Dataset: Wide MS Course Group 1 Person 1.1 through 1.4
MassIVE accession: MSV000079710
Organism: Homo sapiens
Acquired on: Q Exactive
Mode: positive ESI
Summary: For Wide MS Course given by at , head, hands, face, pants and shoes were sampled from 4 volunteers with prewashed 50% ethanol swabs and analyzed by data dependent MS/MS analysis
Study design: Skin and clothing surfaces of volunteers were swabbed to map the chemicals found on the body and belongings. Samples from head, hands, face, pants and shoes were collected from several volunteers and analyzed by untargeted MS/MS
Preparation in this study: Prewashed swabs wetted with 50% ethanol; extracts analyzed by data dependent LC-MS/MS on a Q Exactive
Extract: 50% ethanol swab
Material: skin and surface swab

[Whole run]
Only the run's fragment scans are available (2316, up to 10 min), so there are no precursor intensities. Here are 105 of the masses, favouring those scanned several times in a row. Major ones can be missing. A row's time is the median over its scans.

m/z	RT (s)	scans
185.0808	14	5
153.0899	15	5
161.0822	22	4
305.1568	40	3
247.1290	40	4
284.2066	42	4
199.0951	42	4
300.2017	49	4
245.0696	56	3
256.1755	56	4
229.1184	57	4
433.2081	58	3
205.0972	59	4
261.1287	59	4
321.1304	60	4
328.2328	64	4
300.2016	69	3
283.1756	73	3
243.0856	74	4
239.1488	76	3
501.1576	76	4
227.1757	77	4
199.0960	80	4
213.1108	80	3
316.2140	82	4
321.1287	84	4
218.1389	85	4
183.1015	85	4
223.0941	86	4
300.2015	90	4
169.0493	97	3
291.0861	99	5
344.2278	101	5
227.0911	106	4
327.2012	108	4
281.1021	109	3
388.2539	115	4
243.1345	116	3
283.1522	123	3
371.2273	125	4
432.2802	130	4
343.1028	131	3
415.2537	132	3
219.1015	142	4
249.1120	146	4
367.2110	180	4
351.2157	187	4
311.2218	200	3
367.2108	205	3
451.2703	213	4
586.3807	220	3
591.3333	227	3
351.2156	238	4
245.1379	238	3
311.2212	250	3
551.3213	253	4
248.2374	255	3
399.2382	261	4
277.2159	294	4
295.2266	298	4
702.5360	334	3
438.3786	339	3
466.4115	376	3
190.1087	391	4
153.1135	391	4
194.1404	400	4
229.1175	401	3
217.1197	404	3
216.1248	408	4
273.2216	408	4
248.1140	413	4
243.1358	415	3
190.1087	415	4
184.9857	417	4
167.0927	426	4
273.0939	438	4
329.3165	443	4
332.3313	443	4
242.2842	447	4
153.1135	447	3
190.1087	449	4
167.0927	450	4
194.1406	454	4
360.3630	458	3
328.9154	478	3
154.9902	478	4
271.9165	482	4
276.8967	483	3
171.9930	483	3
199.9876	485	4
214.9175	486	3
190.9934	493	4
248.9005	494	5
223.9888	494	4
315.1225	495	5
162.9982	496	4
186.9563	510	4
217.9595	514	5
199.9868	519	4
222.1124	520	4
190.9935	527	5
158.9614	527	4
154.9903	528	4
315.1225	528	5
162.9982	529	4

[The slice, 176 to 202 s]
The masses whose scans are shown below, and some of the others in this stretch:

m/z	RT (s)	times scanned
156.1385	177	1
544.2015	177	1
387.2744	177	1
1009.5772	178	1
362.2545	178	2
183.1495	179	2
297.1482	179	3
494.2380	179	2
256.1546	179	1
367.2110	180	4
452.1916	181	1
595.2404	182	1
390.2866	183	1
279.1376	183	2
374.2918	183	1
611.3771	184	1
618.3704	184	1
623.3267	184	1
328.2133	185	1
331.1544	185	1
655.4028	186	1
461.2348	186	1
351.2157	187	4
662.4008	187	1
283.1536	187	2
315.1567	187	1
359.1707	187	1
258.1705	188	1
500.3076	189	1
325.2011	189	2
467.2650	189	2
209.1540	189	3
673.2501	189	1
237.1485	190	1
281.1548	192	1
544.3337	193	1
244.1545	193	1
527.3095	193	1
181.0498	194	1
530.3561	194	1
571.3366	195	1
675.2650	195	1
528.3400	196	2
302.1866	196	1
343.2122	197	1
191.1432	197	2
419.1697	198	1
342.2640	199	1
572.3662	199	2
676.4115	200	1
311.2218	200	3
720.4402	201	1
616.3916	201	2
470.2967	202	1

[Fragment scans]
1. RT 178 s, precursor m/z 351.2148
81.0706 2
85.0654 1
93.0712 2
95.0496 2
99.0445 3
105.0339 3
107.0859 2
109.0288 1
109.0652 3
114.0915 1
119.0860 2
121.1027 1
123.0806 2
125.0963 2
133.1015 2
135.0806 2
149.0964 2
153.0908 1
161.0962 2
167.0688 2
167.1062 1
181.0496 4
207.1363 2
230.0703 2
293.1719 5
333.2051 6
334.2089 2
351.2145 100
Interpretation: Precursor loses H2O to 333.2051. By mass alone: 149.0964 C10H13O+, 135.0806 C9H11O+, 125.0963 C8H13O+, 123.0806 C8H11O+, 119.0860 C9H11+, 114.0915 C6H12NO+, 109.0652 C7H9O+, 109.0288 C6H5O2+, 107.0859 C8H11+, 99.0445 C5H7O2+, 95.0496 C6H7O+, 85.0654 C5H9O+, 81.0706 C6H9+.

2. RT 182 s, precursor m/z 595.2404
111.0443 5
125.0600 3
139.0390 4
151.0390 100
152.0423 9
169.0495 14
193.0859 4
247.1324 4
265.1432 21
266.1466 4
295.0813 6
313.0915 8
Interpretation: Tentative composition C29H39O13+. Estimated probability 0.81.
Fragment ions:
  313.0915 = C14H17O8+
  295.0813 = C14H15O7+
  265.1432 = C15H21O4+
  169.0495 = C8H9O4+
  151.0390 = C8H7O3+
  111.0443 = C6H7O2+

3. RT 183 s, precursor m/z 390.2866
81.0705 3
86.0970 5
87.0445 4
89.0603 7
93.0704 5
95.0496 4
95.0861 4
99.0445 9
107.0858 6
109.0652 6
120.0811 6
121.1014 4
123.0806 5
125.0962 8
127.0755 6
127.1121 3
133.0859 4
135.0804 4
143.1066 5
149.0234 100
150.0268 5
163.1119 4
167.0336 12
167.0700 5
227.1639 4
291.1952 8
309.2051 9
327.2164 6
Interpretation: By mass alone: 127.0755 C7H11O2+, 125.0962 C8H13O+, 120.0811 C8H10N+, 109.0652 C7H9O+, 107.0858 C8H11+, 99.0445 C5H7O2+, 93.0704 C7H9+, 89.0603 C4H9O2+, 86.0970 C5H12N+.

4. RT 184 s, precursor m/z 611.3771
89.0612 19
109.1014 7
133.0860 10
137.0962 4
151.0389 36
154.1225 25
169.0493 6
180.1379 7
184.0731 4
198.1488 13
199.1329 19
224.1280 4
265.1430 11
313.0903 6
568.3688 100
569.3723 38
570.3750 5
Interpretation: By mass alone: 109.1014 C8H13+.

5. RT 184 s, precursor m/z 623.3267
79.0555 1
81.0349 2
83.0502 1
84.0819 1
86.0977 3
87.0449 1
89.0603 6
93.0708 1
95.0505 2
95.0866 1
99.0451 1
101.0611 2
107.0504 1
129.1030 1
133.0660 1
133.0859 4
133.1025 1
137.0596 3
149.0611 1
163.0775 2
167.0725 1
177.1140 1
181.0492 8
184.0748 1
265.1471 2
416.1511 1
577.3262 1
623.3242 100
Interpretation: By mass alone: 129.1030 C6H13N2O+, 89.0603 C4H9O2+, 87.0449 C4H7O2+. Often a marker: 89.0603 (polyethylene glycol unit); isomers are possible.

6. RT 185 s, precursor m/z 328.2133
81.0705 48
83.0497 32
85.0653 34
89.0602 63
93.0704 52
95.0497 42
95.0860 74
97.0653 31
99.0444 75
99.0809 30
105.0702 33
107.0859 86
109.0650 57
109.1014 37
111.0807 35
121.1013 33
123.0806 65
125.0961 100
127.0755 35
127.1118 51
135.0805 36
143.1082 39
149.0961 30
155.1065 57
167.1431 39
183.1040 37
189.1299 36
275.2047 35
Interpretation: Ranked ion formulas (unconfirmed): C17H30NO5+, score 0.25. By mass alone: 167.1431 C11H19O+, 149.0961 C10H13O+, 135.0805 C9H11O+, 127.1118 C8H15O+, 127.0755 C7H11O2+, 125.0961 C8H13O+, 123.0806 C8H11O+, 121.1013 C9H13+, 111.0807 C7H11O+, 109.1014 C8H13+, 109.0650 C7H9O+, 107.0859 C8H11+, 105.0702 C8H9+, 99.0809 C6H11O+, 99.0444 C5H7O2+, 97.0653 C6H9O+, 95.0860 C7H11+, 95.0497 C6H7O+, 93.0704 C7H9+, 89.0602 C4H9O2+, 85.0653 C5H9O+, 83.0497 C5H7O+, 81.0705 C6H9+. Often a marker: 89.0602 (polyethylene glycol unit); isomers are possible.

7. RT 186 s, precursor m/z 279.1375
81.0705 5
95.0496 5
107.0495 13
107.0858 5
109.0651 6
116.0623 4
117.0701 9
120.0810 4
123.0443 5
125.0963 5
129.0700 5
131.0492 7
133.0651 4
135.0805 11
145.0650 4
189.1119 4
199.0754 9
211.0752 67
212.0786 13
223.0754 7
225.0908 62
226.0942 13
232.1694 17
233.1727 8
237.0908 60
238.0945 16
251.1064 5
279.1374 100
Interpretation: [M+H]+ of C19H18O2; a weak lead is Oc1ccc2cc1Oc1ccc(cc1)CCC=CC=CC2 or something close to it. Estimated probability 0.51.
Fragment ions:
  279.1374 = precursor
  251.1064 = C17H15O2+ (loss of C2H4)
  237.0908 = C16H13O2+ (loss of C3H6)
  225.0908 = C15H13O2+ (loss of C4H6)
  223.0754 = C15H11O2+ (loss of C4H8)
  211.0752 = C14H11O2+ (loss of C5H8)
  199.0754 = C13H11O2+ (loss of C6H8)
  145.0650 = C10H9O+ (loss of C9H10O)
  135.0805 = C9H11O+ (loss of C10H8O)
  133.0651 = C9H9O+ (loss of C10H10O)
  131.0492 = C9H7O+ (loss of C10H12O)
  129.0700 = C10H9+ (loss of C9H10O2)
  125.0963 = C8H13O+ (loss of C11H6O)
  123.0443 = C7H7O2+ (loss of C12H12)
  117.0701 = C9H9+ (loss of C10H10O2)
  109.0651 = C7H9O+ (loss of C12H10O)
  107.0858 = C8H11+ (loss of C11H8O2)
  107.0495 = C7H7O+ (loss of C12H12O)
  95.0496 = C6H7O+ (loss of C13H12O)
  81.0705 = C6H9+ (loss of C13H10O2)
Candidates for C19H18O2 [M+H]+, with the chance of each:
  Oc1ccc2cc1Oc1ccc(cc1)CCC=CC=CC2 (41%)
  Oc1ccc2cc1-c1cc(ccc1O)CCC=CC=CC2 (3%)
  other (56%)

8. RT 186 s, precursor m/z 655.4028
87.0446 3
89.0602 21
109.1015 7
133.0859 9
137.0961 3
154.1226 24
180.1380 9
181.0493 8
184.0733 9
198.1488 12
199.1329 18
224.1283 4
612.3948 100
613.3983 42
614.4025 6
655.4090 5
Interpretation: By mass alone: 109.1015 C8H13+, 89.0602 C4H9O2+. Often a marker: 89.0602 (polyethylene glycol unit); isomers are possible.

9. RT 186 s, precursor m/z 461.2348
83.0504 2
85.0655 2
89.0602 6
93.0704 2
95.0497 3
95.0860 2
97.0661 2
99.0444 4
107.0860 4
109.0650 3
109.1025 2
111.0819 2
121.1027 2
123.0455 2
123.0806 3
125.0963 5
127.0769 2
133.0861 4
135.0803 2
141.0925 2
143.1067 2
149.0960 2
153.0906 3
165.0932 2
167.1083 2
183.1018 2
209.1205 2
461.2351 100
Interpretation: By mass alone: 143.1067 C8H15O2+, 125.0963 C8H13O+, 123.0806 C8H11O+, 109.0650 C7H9O+, 107.0860 C8H11+, 99.0444 C5H7O2+, 95.0860 C7H11+, 95.0497 C6H7O+, 93.0704 C7H9+, 89.0602 C4H9O2+, 85.0655 C5H9O+. Often a marker: 89.0602 (polyethylene glycol unit); isomers are possible.

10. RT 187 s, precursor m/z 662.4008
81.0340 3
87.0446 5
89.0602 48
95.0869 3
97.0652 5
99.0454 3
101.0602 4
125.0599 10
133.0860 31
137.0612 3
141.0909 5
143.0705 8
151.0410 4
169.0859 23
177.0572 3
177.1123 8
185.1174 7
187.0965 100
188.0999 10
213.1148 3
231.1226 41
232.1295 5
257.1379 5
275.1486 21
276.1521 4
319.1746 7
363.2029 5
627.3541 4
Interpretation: By mass alone: 143.0705 C7H11O3+, 125.0599 C7H9O2+, 97.0652 C6H9O+, 89.0602 C4H9O2+, 87.0446 C4H7O2+. Often a marker: 89.0602 (polyethylene glycol unit); isomers are possible.

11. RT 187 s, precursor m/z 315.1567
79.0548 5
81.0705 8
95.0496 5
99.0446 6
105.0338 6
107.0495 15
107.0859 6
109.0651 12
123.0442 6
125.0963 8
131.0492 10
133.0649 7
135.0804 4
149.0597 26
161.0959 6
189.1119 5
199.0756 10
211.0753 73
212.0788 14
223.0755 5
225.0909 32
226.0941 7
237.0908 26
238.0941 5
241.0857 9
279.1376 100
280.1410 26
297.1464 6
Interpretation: By mass alone: 125.0963 C8H13O+, 123.0442 C7H7O2+, 109.0651 C7H9O+, 107.0859 C8H11+, 107.0495 C7H7O+, 99.0446 C5H7O2+, 81.0705 C6H9+.

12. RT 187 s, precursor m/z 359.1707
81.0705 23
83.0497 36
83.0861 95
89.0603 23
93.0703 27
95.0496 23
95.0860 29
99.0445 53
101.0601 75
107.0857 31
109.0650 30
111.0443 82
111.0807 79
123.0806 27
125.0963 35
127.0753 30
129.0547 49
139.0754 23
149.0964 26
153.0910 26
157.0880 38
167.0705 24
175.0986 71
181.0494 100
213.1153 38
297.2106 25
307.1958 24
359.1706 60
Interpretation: Ranked ion formulas (unconfirmed): C18H23N4O4+, score 0.29. By mass alone: 149.0964 C10H13O+, 129.0547 C6H9O3+, 127.0753 C7H11O2+, 125.0963 C8H13O+, 123.0806 C8H11O+, 111.0807 C7H11O+, 111.0443 C6H7O2+, 109.0650 C7H9O+, 107.0857 C8H11+, 101.0601 C5H9O2+, 99.0445 C5H7O2+, 95.0860 C7H11+, 95.0496 C6H7O+, 93.0703 C7H9+, 89.0603 C4H9O2+, 83.0861 C6H11+, 83.0497 C5H7O+, 81.0705 C6H9+. Often a marker: 89.0603 (polyethylene glycol unit); isomers are possible.

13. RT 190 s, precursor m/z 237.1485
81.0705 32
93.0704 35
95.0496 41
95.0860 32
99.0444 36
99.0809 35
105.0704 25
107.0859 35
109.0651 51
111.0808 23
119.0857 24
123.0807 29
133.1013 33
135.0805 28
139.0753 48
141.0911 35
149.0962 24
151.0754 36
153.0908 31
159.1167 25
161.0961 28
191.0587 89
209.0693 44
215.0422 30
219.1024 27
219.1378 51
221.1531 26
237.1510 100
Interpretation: Precursor loses H2O to 219.1378. By mass alone: 159.1167 C12H15+, 149.0962 C10H13O+, 141.0911 C8H13O2+, 135.0805 C9H11O+, 123.0807 C8H11O+, 119.0857 C9H11+, 111.0808 C7H11O+, 109.0651 C7H9O+, 107.0859 C8H11+, 105.0704 C8H9+, 99.0809 C6H11O+, 99.0444 C5H7O2+, 95.0860 C7H11+, 95.0496 C6H7O+, 93.0704 C7H9+, 81.0705 C6H9+.

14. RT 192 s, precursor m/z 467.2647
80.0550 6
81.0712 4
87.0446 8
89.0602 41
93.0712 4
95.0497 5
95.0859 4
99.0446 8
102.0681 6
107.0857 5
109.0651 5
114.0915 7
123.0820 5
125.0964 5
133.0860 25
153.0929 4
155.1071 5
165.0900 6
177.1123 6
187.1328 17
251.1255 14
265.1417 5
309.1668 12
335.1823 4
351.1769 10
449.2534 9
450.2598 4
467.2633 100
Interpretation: Precursor loses H2O to 449.2534. By mass alone: 155.1071 C9H15O2+, 125.0964 C8H13O+, 114.0915 C6H12NO+, 109.0651 C7H9O+, 107.0857 C8H11+, 99.0446 C5H7O2+, 95.0859 C7H11+, 95.0497 C6H7O+, 89.0602 C4H9O2+, 87.0446 C4H7O2+. Often a marker: 89.0602 (polyethylene glycol unit); isomers are possible.

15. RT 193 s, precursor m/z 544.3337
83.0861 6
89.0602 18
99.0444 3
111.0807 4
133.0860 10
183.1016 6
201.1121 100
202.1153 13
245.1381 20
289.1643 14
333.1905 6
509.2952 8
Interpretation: Tentatively O=C(CCCCCCC(=O)OCCOCCOCCOCCO)OCCOCCOCCOCCO (C24H46O12, [M+NH4]+). Estimated probability 0.62. Likely class: Fatty Acyls.
Fragment ions:
  509.2952 = C24H45O11+ (loss of H2O + NH3)
  289.1643 = C14H25O6+
  245.1381 = C12H21O5+
  201.1121 = C10H17O4+
  183.1016 = C10H15O3+
  89.0602 = C4H9O2+
  83.0861 = C6H11+
Candidates for C24H46O12 [M+NH4]+, with the chance of each:
  O=C(CCCCCCC(=O)OCCOCCOCCOCCO)OCCOCCOCCOCCO (62%)
  other (38%)

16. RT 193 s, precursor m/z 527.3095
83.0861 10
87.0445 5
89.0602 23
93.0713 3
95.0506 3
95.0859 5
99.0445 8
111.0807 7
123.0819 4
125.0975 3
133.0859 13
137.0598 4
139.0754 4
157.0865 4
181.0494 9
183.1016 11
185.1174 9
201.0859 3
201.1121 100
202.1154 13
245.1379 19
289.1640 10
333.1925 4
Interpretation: Likely O=C(CCCCCCC(=O)OCCOCCOCCOCCO)OCCOCCOCCOCCO (C24H46O12, [M+H]+). Estimated probability 0.71.
Fragment ions:
  333.1925 = C16H29O7+ from *C(=O)CCCCCCC(=O)OCCOCCOCCOCCO
  289.1640 = C14H25O6+
  245.1379 = C12H21O5+
  201.1121 = C10H17O4+
  185.1174 = C10H17O3+
  183.1016 = C10H15O3+
  181.0494 = C9H9O4+
  137.0598 = C8H9O2+
  111.0807 = C7H11O+
  99.0445 = C5H7O2+
  95.0859 = C7H11+
  89.0602 = C4H9O2+ from *CCOCCO
  87.0445 = C4H7O2+
  83.0861 = C6H11+
Candidates for C24H46O12 [M+H]+, with the chance of each:
  O=C(CCCCCCC(=O)OCCOCCOCCOCCO)OCCOCCOCCOCCO (71%)
  other (29%)

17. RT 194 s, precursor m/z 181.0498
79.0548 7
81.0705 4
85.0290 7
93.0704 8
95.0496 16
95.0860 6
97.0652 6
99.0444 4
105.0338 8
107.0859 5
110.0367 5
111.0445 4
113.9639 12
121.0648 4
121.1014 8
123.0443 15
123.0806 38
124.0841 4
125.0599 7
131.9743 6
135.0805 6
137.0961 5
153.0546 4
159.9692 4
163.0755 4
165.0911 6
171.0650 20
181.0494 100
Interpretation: Ion formula C9H9O4+; adduct and structure open.

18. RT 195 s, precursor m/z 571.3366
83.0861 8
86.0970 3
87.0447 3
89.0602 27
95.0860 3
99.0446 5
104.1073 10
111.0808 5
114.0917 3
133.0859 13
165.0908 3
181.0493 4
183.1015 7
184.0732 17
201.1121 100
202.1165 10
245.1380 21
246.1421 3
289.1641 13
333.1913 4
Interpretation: Ranked ion formulas (unconfirmed): C32H47N2O7+, score 0.18. By mass alone: 111.0808 C7H11O+, 104.1073 C5H14NO+, 89.0602 C4H9O2+, 83.0861 C6H11+. Often a marker: 89.0602 (polyethylene glycol unit); isomers are possible.

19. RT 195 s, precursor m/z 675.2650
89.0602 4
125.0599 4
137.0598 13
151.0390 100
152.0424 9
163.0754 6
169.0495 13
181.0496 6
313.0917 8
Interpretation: [M+H]+ of C34H42O14; a weak lead is COc1cc(CC(CO)C(CO)Cc2ccc(OC3OC(COC(=O)c4ccc(O)c(OC)c4)C(O)C(O)C3O)c(OC)c2)ccc1O or something close to it. Estimated probability 0.52. Likely class: Lignan glycosides.
Fragment ions:
  313.0917 = C14H17O8+
  181.0496 = C9H9O4+
  169.0495 = C8H9O4+
  163.0754 = C10H11O2+
  151.0390 = C8H7O3+
  137.0598 = C8H9O2+
Candidates for C34H42O14 [M+H]+, with the chance of each:
  COc1cc(CC(CO)C(CO)Cc2ccc(OC3OC(COC(=O)c4ccc(O)c(OC)c4)C(O)C(O)C3O)c(OC)c2)ccc1O (41%)
  other (59%)

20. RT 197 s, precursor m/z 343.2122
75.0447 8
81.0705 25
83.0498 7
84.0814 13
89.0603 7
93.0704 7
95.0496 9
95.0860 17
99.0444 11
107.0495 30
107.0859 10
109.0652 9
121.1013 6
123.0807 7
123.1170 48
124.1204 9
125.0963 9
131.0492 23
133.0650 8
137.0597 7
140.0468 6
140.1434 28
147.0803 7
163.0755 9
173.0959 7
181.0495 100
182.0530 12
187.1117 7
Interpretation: By mass alone: 140.1434 C9H18N+, 125.0963 C8H13O+, 123.1170 C9H15+, 123.0807 C8H11O+, 121.1013 C9H13+, 109.0652 C7H9O+, 107.0859 C8H11+, 107.0495 C7H7O+, 99.0444 C5H7O2+, 95.0860 C7H11+, 95.0496 C6H7O+, 93.0704 C7H9+, 89.0603 C4H9O2+, 84.0814 C5H10N+, 83.0498 C5H7O+, 81.0705 C6H9+, 75.0447 C3H7O2+.

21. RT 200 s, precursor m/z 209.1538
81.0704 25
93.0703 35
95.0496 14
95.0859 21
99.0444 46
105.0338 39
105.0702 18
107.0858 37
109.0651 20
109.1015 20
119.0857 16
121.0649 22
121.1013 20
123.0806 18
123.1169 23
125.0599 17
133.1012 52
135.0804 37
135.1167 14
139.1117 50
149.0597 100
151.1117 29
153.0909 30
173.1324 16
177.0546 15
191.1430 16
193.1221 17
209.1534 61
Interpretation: C13H21O2+; most likely C13H20O2 as [M+H]+. No structure assigned. Estimated probability 1.00.
Fragment ions:
  209.1534 = precursor
  193.1221 = C12H17O2+ (loss of CH4)
  191.1430 = C13H19O+ (loss of H2O)
  173.1324 = C13H17+ (loss of 2 H2O)
  153.0909 = C9H13O2+ (loss of C4H8)
  151.1117 = C10H15O+ (loss of C3H6O)
  139.1117 = C9H15O+ (loss of C4H6O)
  135.1167 = C10H15+ (loss of C3H6O2)
  135.0804 = C9H11O+ (loss of C4H10O)
  125.0599 = C7H9O2+ (loss of C6H12)
  123.1169 = C9H15+ (loss of C4H6O2)
  123.0806 = C8H11O+ (loss of C5H10O)
  121.1013 = C9H13+ (loss of C4H8O2)
  121.0649 = C8H9O+ (loss of C5H12O)
  119.0857 = C9H11+ (loss of C4H10O2)
  109.1015 = C8H13+ (loss of C5H8O2)
  109.0651 = C7H9O+ (loss of C6H12O)
  107.0858 = C8H11+ (loss of C5H10O2)
  105.0702 = C8H9+ (loss of C5H12O2)
  105.0338 = C7H5O+
  99.0444 = C5H7O2+ (loss of C8H14)
  95.0859 = C7H11+ (loss of C6H10O2)
  95.0496 = C6H7O+ (loss of C7H14O)
  93.0703 = C7H9+ (loss of C6H12O2)
  81.0704 = C6H9+ (loss of C7H12O2)
Candidates for C13H20O2 [M+H]+, with the chance of each:
  CC(=O)C=CC12OC1(C)CCCC2(C)C (17%)
  hydroxy-beta-ionone, CC(=O)C=CC1=C(C)CC(O)CC1(C)C (12%)
  other (71%)

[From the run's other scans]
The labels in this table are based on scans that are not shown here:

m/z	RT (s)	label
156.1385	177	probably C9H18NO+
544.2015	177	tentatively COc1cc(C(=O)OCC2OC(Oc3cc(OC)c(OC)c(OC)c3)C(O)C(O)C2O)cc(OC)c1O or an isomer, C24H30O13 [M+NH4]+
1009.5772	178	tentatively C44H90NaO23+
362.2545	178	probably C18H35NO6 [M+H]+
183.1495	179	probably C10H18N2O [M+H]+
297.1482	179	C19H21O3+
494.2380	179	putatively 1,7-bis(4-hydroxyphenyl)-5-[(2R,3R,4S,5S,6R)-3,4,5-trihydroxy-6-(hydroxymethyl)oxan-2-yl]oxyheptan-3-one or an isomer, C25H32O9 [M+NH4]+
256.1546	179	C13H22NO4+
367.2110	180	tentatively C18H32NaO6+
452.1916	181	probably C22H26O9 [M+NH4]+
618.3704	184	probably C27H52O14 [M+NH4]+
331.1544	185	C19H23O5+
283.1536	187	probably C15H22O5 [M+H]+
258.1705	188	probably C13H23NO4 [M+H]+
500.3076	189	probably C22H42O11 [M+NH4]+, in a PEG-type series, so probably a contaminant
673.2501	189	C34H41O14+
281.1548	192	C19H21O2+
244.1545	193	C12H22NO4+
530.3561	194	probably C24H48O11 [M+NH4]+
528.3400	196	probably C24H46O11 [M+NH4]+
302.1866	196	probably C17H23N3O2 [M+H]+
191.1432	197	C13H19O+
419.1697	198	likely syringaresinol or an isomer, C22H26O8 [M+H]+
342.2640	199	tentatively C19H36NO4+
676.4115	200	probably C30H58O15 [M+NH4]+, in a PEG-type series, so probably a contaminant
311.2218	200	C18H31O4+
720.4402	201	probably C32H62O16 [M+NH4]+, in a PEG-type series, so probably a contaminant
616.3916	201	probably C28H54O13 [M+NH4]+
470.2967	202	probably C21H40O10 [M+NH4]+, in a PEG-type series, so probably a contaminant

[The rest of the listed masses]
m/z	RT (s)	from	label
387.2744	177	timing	probably [2M+Na]+ of the molecule that gives 183.1495 (C10H18N2O)
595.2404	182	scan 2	tentatively C29H39O13+
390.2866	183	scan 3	unassigned
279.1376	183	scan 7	tentatively Oc1ccc2cc1Oc1ccc(cc1)CCC=CC=CC2 or an isomer, C19H18O2 [M+H]+
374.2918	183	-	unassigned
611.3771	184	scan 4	unassigned
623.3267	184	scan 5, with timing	probably [M+Na]+ of the molecule that gives 618.3704 (C27H52O14)
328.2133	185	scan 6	unassigned
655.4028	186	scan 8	unassigned
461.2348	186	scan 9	unassigned
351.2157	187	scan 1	unassigned
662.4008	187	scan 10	unassigned
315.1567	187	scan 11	unassigned
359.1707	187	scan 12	unassigned
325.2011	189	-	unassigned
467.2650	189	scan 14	unassigned
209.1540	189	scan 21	probably C13H20O2 [M+H]+
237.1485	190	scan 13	unassigned
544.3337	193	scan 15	tentatively O=C(CCCCCCC(=O)OCCOCCOCCOCCO)OCCOCCOCCOCCO, C24H46O12 [M+NH4]+, usually a lab contaminant
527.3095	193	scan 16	likely O=C(CCCCCCC(=O)OCCOCCOCCOCCO)OCCOCCOCCOCCO, C24H46O12 [M+H]+, usually a lab contaminant
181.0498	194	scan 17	probably C9H9O4+
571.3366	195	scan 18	unassigned
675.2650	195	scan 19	tentatively COc1cc(CC(CO)C(CO)Cc2ccc(OC3OC(COC(=O)c4ccc(O)c(OC)c4)C(O)C(O)C3O)c(OC)c2)ccc1O or an isomer, C34H42O14 [M+H]+
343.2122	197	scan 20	unassigned
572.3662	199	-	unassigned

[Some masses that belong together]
- At 179 s, 2 masses probably come from one molecule, C10H18N2O: 183.1495 [M+H]+ and 387.2744 [2M+Na]+.
- At 184 s, 2 masses probably come from one molecule, C27H52O14: 618.3704 [M+NH4]+ and 623.3267 [M+Na]+.